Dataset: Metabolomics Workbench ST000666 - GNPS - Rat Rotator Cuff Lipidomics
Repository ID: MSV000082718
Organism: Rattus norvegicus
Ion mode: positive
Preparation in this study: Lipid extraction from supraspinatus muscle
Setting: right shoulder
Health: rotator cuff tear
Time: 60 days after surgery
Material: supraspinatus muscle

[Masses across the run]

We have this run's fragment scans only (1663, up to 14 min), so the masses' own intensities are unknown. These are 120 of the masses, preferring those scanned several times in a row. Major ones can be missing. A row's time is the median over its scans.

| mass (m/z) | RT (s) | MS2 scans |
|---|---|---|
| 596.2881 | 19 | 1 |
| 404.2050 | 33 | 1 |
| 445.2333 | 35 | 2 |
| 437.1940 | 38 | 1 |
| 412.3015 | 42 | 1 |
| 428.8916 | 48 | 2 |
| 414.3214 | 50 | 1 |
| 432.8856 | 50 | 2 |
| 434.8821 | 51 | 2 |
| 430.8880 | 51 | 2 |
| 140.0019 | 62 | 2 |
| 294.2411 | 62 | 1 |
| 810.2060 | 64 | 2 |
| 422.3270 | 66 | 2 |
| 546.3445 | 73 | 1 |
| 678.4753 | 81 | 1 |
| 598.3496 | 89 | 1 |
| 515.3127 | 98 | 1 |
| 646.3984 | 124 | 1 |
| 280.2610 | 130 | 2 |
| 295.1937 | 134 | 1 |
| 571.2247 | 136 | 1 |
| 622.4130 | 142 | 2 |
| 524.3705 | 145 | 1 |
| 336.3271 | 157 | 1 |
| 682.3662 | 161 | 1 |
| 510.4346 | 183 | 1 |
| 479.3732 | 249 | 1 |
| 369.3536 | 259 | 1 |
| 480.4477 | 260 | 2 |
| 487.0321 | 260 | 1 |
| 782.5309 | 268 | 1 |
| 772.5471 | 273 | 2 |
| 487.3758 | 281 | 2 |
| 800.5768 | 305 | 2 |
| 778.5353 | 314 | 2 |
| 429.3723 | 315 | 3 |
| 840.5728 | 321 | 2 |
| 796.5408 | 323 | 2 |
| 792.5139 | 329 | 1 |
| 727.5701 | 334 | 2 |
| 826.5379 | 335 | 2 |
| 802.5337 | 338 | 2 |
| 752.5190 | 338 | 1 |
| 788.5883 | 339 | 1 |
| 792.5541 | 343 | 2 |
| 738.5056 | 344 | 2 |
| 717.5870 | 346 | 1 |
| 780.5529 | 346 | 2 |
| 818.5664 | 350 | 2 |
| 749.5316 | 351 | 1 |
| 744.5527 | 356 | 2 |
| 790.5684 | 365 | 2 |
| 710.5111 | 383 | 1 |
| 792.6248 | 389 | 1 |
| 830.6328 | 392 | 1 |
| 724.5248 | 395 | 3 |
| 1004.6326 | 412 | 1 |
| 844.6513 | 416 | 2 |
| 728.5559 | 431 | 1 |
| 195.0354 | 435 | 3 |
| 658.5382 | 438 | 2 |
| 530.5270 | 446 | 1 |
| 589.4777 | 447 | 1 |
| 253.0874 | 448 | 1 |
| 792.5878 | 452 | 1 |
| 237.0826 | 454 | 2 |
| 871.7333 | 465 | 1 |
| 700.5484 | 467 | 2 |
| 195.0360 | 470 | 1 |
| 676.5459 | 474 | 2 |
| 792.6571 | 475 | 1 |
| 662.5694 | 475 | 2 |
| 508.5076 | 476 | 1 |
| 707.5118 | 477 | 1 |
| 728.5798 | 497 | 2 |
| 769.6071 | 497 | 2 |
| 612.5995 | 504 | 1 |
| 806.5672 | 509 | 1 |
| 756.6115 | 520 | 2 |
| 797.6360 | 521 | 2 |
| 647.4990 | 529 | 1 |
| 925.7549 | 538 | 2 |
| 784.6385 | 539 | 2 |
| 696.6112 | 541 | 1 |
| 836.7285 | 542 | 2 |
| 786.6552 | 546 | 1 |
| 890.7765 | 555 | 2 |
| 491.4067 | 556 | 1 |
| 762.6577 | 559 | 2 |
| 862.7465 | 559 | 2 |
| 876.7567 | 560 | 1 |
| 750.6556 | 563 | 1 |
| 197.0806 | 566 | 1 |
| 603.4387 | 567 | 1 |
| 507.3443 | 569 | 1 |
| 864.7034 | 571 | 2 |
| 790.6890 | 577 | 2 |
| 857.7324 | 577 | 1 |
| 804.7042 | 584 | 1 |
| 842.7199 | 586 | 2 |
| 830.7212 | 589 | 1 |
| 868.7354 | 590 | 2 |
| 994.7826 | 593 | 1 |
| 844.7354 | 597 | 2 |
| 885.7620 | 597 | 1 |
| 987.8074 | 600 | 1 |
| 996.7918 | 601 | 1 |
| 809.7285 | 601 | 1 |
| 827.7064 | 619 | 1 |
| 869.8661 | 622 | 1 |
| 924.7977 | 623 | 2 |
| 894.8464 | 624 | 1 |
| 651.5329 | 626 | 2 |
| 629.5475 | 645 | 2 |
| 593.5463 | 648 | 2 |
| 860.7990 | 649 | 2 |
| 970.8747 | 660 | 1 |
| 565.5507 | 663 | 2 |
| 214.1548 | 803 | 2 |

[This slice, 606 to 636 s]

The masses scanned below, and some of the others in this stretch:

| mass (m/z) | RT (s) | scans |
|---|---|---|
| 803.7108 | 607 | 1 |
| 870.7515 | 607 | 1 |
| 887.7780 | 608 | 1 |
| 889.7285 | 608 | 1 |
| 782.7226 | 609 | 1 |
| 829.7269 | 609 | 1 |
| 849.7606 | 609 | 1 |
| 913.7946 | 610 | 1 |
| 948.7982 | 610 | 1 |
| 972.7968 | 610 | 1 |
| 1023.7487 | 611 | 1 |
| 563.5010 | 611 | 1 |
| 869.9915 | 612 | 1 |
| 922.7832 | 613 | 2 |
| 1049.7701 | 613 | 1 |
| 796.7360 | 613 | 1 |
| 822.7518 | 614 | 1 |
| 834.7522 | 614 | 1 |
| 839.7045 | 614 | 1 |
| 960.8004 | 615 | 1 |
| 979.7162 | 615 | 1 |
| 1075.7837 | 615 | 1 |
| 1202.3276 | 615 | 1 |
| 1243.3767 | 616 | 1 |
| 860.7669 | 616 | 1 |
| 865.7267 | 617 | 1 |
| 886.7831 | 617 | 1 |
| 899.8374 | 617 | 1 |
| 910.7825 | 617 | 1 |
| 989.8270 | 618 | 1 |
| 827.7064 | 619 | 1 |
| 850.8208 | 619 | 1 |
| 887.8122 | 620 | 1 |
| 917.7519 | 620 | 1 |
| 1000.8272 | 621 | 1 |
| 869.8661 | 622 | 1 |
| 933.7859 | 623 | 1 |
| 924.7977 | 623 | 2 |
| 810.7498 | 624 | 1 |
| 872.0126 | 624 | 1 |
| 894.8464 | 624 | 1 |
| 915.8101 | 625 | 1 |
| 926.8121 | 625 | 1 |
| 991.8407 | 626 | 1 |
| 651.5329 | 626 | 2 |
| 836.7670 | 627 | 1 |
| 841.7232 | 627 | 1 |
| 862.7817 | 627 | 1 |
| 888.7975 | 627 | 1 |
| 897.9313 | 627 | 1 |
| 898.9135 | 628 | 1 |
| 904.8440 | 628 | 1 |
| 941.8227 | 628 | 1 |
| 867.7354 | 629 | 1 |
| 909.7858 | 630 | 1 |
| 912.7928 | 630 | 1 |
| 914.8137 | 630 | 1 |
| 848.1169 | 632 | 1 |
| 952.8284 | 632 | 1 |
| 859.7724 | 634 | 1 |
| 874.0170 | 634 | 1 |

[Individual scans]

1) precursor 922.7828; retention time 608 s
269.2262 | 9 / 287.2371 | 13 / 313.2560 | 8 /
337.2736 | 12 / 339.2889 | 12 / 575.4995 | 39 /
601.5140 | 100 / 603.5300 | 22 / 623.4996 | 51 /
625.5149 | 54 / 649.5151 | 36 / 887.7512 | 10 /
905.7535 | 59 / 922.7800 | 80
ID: [M+NH4]+ of TG 56:7, C59H100O6 (rule-based lipid annotation).
Fragment ions:
m/z 269.2262 C20H29+
m/z 287.2371 C20H31O+
m/z 337.2736 C21H37O3+
m/z 339.2889 C21H39O3+
m/z 575.4995 C37H67O4+
m/z 623.4996 C41H67O4+
m/z 625.5149 C41H69O4+
m/z 649.5151 C43H69O4+
m/z 887.7512 C59H99O5+ loss of H2O + NH3
m/z 905.7535 C59H101O6+ loss of NH3
m/z 922.7800 C59H104NO6+ (precursor)

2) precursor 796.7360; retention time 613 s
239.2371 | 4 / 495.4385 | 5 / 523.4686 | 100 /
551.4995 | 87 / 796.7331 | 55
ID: triacylglycerol; TG 46:0; C49H94O6; [M+NH4]+.
Fragment ions:
m/z 495.4385 C31H59O4+
m/z 523.4686 C33H63O4+
m/z 796.7331 C49H98NO6+ (precursor)

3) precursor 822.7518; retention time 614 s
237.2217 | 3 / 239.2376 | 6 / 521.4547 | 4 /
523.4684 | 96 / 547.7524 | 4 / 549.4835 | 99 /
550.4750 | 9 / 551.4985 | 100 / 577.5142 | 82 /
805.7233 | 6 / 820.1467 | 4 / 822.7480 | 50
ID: Level 3: TG 48:1 | C51H96O6 | [M+NH4]+.
Fragment ions:
m/z 239.2376 C16H31O+
m/z 521.4547 C33H61O4+
m/z 805.7233 C51H97O6+ loss of NH3
m/z 822.7480 C51H100NO6+ (precursor)

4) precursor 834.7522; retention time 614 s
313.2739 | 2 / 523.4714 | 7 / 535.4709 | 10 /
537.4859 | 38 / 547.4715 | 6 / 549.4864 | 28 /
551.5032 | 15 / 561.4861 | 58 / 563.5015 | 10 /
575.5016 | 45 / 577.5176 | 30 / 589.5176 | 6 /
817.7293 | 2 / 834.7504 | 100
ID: Level 3: TG 49:2 | C52H96O6 | [M+NH4]+.
Fragment ions:
m/z 313.2739 C19H37O3+
m/z 523.4714 C33H63O4+
m/z 535.4709 C34H63O4+
m/z 537.4859 C34H65O4+
m/z 547.4715 C35H63O4+
m/z 549.4864 C35H65O4+
m/z 551.5032 C35H67O4+
m/z 561.4861 C36H65O4+
m/z 563.5015 C36H67O4+
m/z 575.5016 C37H67O4+
m/z 577.5176 C37H69O4+
m/z 589.5176 C38H69O4+
m/z 834.7504 C52H100NO6+ (precursor)

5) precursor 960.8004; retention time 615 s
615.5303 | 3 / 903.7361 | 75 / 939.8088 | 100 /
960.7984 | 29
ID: Ion formula probably C62H106NO6+. A better scan would help confirm this.

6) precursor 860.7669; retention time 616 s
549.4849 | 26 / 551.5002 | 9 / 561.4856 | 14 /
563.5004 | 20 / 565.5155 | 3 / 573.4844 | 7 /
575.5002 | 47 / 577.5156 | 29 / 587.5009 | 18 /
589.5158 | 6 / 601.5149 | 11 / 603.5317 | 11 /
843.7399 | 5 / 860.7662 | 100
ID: Lipid: TG 51:3 (C54H98O6, [M+NH4]+).
Fragment ions:
m/z 549.4849 C35H65O4+
m/z 551.5002 C35H67O4+
m/z 561.4856 C36H65O4+
m/z 563.5004 C36H67O4+
m/z 565.5155 C36H69O4+
m/z 573.4844 C37H65O4+
m/z 575.5002 C37H67O4+
m/z 577.5156 C37H69O4+
m/z 587.5009 C38H67O4+
m/z 589.5158 C38H69O4+
m/z 603.5317 C39H71O4+
m/z 843.7399 C54H99O6+ loss of NH3
m/z 860.7662 C54H102NO6+ (precursor)

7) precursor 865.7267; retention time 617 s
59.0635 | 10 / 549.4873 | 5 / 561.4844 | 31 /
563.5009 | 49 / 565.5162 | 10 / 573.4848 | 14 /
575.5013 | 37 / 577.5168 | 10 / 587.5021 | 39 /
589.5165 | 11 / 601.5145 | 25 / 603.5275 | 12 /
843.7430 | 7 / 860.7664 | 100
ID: Ion formula probably C54H98NaO6+. Another ion of the same compound would help confirm this. Estimated probability 0.82.
Fragment ions:
m/z 601.5145 C37H70NaO4+

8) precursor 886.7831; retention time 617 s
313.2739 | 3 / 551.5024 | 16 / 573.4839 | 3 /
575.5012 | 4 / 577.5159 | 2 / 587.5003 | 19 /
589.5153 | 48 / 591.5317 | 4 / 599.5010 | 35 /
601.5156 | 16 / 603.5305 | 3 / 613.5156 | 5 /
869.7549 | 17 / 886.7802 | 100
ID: triacylglycerol; TG 53:4; C56H100O6; [M+NH4]+.
Fragment ions:
m/z 313.2739 C19H37O3+
m/z 551.5024 C35H67O4+
m/z 573.4839 C37H65O4+
m/z 575.5012 C37H67O4+
m/z 577.5159 C37H69O4+
m/z 587.5003 C38H67O4+
m/z 589.5153 C38H69O4+
m/z 591.5317 C38H71O4+
m/z 599.5010 C39H67O4+
m/z 601.5156 C39H69O4+
m/z 613.5156 C40H69O4+
m/z 869.7549 C56H101O6+ loss of NH3
m/z 886.7802 C56H104NO6+ (precursor)

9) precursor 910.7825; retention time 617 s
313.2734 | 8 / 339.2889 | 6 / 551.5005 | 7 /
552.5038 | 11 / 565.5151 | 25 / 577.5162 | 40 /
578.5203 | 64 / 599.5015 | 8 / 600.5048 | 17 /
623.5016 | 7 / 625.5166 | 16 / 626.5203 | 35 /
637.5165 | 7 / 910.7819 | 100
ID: Level 3: TG 55:6 | C58H100O6 | [M+NH4]+.
Fragment ions:
m/z 313.2734 C19H37O3+
m/z 339.2889 C21H39O3+
m/z 551.5005 C35H67O4+
m/z 577.5162 C37H69O4+
m/z 599.5015 C39H67O4+
m/z 623.5016 C41H67O4+
m/z 625.5166 C41H69O4+
m/z 637.5165 C42H69O4+
m/z 910.7819 C58H104NO6+ (precursor)

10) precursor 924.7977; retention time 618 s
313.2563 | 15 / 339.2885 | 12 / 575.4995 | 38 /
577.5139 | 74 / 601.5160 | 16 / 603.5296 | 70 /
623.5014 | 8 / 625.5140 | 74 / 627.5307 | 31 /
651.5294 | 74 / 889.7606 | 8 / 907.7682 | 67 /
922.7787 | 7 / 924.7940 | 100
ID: Lipid: TG 56:6 (C59H102O6, [M+NH4]+).
Fragment ions:
m/z 339.2885 C21H39O3+
m/z 575.4995 C37H67O4+
m/z 601.5160 C39H69O4+
m/z 623.5014 C41H67O4+
m/z 627.5307 C41H71O4+
m/z 889.7606 C59H101O5+ loss of H2O + NH3
m/z 924.7940 C59H106NO6+ (precursor)

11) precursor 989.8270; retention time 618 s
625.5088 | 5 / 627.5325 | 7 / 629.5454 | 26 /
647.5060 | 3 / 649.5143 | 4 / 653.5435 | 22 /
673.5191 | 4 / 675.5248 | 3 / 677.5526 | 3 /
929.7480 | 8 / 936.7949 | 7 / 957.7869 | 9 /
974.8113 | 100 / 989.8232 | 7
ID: Ion formula probably C63H109N2O6+. Another ion of the same compound would help confirm this.

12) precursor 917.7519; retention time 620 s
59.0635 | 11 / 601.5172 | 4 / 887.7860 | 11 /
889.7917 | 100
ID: Composition C58H102NaO6+; not identified further. Another ion of the same compound would help confirm this. Some main peaks are unassigned, so the spectrum may be mixed.

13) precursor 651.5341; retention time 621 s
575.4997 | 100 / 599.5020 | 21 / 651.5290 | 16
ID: Reads as inorganic or metal-containing ion. Estimated probability 0.65.

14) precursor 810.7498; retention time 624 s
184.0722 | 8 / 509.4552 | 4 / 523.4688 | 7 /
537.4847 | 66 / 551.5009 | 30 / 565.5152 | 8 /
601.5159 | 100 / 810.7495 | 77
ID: Level 3: TG 47:0 | C50H96O6 | [M+NH4]+.
Fragment ions:
m/z 523.4688 C33H63O4+
m/z 537.4847 C34H65O4+
m/z 551.5009 C35H67O4+
m/z 565.5152 C36H69O4+
m/z 810.7495 C50H100NO6+ (precursor)

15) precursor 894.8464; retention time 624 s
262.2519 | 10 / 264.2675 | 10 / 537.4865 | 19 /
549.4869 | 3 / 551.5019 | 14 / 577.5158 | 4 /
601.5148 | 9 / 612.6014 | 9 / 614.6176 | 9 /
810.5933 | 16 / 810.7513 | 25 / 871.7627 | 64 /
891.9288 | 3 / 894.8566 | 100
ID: Ion formula probably C56H112NO6+.

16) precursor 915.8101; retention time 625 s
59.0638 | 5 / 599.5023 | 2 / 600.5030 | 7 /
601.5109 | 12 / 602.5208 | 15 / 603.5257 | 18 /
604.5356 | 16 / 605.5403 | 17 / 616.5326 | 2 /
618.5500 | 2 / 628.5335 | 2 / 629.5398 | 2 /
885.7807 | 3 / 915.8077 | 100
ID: Ion formula probably C57H107N2O6+. Another ion of the same compound would help confirm this. Estimated probability 0.80.
Fragment ions:
m/z 599.5023 C39H67O4+
m/z 601.5109 C34H69N2O6+
m/z 605.5403 C38H71NO4+•
m/z 616.5326 C39H70NO4+
m/z 629.5398 C40H71NO4+•
m/z 885.7807 C56H103NO6+•
m/z 915.8077 C57H107N2O6+ (precursor)

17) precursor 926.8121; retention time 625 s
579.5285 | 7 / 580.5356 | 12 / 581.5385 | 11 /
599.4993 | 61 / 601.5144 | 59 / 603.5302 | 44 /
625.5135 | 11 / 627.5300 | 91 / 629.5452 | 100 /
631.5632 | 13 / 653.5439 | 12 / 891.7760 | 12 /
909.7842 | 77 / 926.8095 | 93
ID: triacylglycerol; TG 56:5; C59H104O6; [M+NH4]+.
Fragment ions:
m/z 599.4993 C39H67O4+
m/z 631.5632 C41H75O4+
m/z 891.7760 C59H103O5+ loss of H2O + NH3
m/z 926.8095 C59H108NO6+ (precursor)

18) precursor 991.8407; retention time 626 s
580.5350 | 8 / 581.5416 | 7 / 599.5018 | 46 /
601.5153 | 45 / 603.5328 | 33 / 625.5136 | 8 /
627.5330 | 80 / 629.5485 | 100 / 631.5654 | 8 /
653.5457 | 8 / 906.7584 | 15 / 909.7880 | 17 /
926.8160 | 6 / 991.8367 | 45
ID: Ion formula probably C63H111N2O6+. Another ion of the same compound would help confirm this. Estimated probability 0.82.
Fragment ions:
m/z 581.5416 C39H69N2O+
m/z 625.5136 C36H69N2O6+
m/z 631.5654 C41H75O4+
m/z 653.5457 C38H73N2O6+
m/z 909.7880 C59H105O6+ loss of C4H6N2
m/z 926.8160 C59H108NO6+ loss of C4H3N
m/z 991.8367 C63H111N2O6+ (precursor)

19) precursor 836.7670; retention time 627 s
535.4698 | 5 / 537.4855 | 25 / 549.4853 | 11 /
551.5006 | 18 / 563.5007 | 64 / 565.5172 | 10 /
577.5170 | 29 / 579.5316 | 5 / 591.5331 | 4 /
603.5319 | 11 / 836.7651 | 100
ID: Lipid: TG 49:1 (C52H98O6, [M+NH4]+).
Fragment ions:
m/z 535.4698 C34H63O4+
m/z 537.4855 C34H65O4+
m/z 549.4853 C35H65O4+
m/z 551.5006 C35H67O4+
m/z 563.5007 C36H67O4+
m/z 565.5172 C36H69O4+
m/z 577.5170 C37H69O4+
m/z 579.5316 C37H71O4+
m/z 591.5331 C38H71O4+
m/z 836.7651 C52H102NO6+ (precursor)

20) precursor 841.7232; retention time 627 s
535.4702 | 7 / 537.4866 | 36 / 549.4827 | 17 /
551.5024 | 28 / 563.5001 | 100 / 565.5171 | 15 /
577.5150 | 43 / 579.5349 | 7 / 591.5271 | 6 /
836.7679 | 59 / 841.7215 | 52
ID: Appears at about the same time as scan 19, and the two masses fit one molecule, C52H98O6, as [M+NH4]+ there and [M+Na]+ here. That would make the ion C52H98NaO6+.
Fragment ions:
m/z 549.4827 C33H66NaO4+
m/z 577.5150 C35H70NaO4+
m/z 841.7215 C52H98NaO6+ (precursor)

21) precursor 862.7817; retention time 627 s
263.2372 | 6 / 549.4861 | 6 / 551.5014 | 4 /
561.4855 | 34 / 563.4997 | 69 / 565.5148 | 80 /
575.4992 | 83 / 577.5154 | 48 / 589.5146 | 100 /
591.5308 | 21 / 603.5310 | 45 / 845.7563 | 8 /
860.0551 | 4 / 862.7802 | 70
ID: triacylglycerol; TG 51:2; C54H100O6; [M+NH4]+. Only the total of carbons and double bonds is known.
Fragment ions:
m/z 263.2372 C18H31O+
m/z 549.4861 C35H65O4+
m/z 561.4855 C36H65O4+
m/z 563.4997 C36H67O4+
m/z 577.5154 C37H69O4+
m/z 591.5308 C38H71O4+
m/z 603.5310 C39H71O4+
m/z 845.7563 C54H101O6+ loss of NH3
m/z 862.7802 C54H104NO6+ (precursor)

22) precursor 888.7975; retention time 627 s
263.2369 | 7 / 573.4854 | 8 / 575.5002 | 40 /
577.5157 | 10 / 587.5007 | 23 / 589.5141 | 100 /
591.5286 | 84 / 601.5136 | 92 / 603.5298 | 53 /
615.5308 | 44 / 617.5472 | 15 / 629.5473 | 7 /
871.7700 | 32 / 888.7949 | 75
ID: triacylglycerol; TG 53:3; C56H102O6; [M+NH4]+.
Fragment ions:
m/z 263.2369 C18H31O+
m/z 573.4854 C37H65O4+
m/z 575.5002 C37H67O4+
m/z 577.5157 C37H69O4+
m/z 587.5007 C38H67O4+
m/z 615.5308 C40H71O4+
m/z 617.5472 C40H73O4+
m/z 629.5473 C41H73O4+
m/z 871.7700 C56H103O6+ loss of NH3
m/z 888.7949 C56H106NO6+ (precursor)

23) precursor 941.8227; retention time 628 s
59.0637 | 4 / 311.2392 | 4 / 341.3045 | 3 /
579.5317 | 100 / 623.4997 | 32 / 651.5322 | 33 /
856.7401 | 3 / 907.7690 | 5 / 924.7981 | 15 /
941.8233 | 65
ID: Ion formula probably C59H109N2O6+. Estimated probability 0.65.
Fragment ions:
m/z 579.5317 C37H71O4+
m/z 623.4997 C36H67N2O6+
m/z 651.5322 C38H71N2O6+
m/z 924.7981 C59H106NO6+ loss of NH3
m/z 941.8233 C59H109N2O6+ (precursor)

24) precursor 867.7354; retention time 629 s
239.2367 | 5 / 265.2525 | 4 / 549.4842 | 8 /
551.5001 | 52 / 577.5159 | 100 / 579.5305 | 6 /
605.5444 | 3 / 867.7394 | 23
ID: Appears at about the same time as scan 21, and together they fit one molecule, C54H100O6, as [M+NH4]+ there and [M+Na]+ here. Without that clue: Ion formula probably C56H99O6+. A better scan would help confirm this. Estimated probability 0.66.
Fragment ions:
m/z 239.2367 C16H31O+
m/z 549.4842 C35H65O4+
m/z 551.5001 C35H67O4+
m/z 577.5159 C37H69O4+
m/z 867.7394 C56H99O6+ (precursor)

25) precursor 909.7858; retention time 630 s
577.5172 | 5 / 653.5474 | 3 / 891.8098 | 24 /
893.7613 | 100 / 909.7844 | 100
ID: Appears at about the same time as scan 17, and the two masses fit one molecule, C59H104O6, as [M+NH4]+ there and [M+H]+ here. That would make the ion C59H105O6+.
Fragment ions:
m/z 577.5172 C37H69O4+
m/z 893.7613 C58H101O6+ loss of CH4
m/z 909.7844 C59H105O6+ (precursor)

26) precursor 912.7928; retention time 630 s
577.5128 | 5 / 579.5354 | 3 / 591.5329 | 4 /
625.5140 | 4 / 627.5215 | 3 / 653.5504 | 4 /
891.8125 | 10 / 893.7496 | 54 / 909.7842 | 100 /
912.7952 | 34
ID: Composition C58H106NO6+; not identified further. A better scan would help confirm this.

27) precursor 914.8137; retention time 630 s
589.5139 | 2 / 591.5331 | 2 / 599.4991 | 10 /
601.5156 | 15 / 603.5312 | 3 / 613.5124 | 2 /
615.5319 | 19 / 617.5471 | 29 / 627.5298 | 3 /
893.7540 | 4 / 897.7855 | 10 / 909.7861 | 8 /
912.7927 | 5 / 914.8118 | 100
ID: [M+NH4]+ of TG 55:4, C58H104O6 (rule-based lipid annotation).
Fragment ions:
m/z 591.5331 C38H71O4+
m/z 601.5156 C39H69O4+
m/z 603.5312 C39H71O4+
m/z 615.5319 C40H71O4+
m/z 617.5471 C40H73O4+
m/z 897.7855 C58H105O6+ loss of NH3
m/z 914.8118 C58H108NO6+ (precursor)

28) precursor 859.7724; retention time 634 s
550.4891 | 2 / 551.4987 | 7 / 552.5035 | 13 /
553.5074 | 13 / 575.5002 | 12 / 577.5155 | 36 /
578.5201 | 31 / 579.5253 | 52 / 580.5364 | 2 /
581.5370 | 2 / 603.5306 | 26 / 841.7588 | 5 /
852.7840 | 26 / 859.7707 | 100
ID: Composition C55H103O6+; not identified further.

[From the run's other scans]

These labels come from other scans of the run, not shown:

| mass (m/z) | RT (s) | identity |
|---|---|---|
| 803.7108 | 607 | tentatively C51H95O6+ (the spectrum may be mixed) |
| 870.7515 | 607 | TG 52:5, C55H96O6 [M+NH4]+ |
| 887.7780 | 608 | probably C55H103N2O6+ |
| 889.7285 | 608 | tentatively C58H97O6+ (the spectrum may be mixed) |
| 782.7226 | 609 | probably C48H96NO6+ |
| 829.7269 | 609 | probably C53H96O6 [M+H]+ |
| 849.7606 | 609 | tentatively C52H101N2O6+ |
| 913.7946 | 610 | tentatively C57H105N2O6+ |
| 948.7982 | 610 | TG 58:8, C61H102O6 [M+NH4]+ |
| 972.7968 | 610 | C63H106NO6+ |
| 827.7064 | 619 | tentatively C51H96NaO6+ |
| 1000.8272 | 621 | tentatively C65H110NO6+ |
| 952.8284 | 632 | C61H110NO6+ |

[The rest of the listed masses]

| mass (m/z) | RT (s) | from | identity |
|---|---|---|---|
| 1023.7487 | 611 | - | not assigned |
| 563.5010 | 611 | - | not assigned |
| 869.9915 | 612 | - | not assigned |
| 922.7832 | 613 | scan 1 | TG 56:7, C59H100O6 [M+NH4]+ |
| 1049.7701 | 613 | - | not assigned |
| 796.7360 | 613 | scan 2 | TG 46:0, C49H94O6 [M+NH4]+ |
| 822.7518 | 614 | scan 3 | TG 48:1, C51H96O6 [M+NH4]+ |
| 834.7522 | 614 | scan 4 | TG 49:2, C52H96O6 [M+NH4]+ |
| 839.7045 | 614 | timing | probably [M+Na]+ of the molecule that gives 834.7522 (TG 49:2) |
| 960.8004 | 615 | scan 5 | tentatively C62H106NO6+ |
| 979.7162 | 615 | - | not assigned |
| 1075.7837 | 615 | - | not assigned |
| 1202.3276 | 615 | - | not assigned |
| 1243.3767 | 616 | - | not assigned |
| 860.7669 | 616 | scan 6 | TG 51:3, C54H98O6 [M+NH4]+ |
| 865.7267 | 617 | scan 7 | tentatively C54H98NaO6+ |
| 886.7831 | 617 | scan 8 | TG 53:4, C56H100O6 [M+NH4]+ |
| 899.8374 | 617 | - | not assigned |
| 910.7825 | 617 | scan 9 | TG 55:6, C58H100O6 [M+NH4]+ |
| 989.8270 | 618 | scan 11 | tentatively C63H109N2O6+ |
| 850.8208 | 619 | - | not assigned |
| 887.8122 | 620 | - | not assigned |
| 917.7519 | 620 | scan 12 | probably C58H102NaO6+ (the spectrum may be mixed) |
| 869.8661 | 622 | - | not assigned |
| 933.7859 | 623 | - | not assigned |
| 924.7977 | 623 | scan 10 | TG 56:6, C59H102O6 [M+NH4]+ |
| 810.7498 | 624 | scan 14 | TG 47:0, C50H96O6 [M+NH4]+ |
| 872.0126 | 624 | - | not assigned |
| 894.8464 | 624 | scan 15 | tentatively C56H112NO6+ |
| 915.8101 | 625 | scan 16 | tentatively C57H107N2O6+ |
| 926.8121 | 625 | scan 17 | TG 56:5, C59H104O6 [M+NH4]+ |
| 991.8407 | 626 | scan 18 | tentatively C63H111N2O6+ |
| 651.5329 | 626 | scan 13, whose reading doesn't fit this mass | not assigned |
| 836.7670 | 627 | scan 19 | TG 49:1, C52H98O6 [M+NH4]+ |
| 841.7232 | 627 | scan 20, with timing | probably [M+Na]+ of the molecule that gives 836.7670 (TG 49:1) |
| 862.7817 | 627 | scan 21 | TG 51:2, C54H100O6 [M+NH4]+ |
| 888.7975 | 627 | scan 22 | TG 53:3, C56H102O6 [M+NH4]+ |
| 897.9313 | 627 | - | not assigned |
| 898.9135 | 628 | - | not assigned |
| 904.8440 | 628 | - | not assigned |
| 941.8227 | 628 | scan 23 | tentatively C59H109N2O6+ |
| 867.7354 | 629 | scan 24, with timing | tentatively C56H99O6+, though it may just be [M+Na]+ of the molecule that gives 862.7817 (TG 51:2) |
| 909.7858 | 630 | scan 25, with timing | probably [M+H]+ of the molecule that gives 926.8121 (TG 56:5) |
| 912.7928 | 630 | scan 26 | probably C58H106NO6+ |
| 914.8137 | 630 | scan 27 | TG 55:4, C58H104O6 [M+NH4]+ |
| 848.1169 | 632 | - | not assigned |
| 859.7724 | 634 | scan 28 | probably C55H103O6+ |
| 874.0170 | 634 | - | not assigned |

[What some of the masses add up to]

- At 614 s, 2 masses probably come from one molecule, TG 49:2 (C52H96O6): 834.7522 [M+NH4]+ and 839.7045 [M+Na]+.
- At 625 s, 2 masses probably come from one molecule, TG 56:5 (C59H104O6): 926.8121 [M+NH4]+ and 909.7858 [M+H]+.
- At 627 s, 2 masses probably come from one molecule, TG 49:1 (C52H98O6): 836.7670 [M+NH4]+ and 841.7232 [M+Na]+.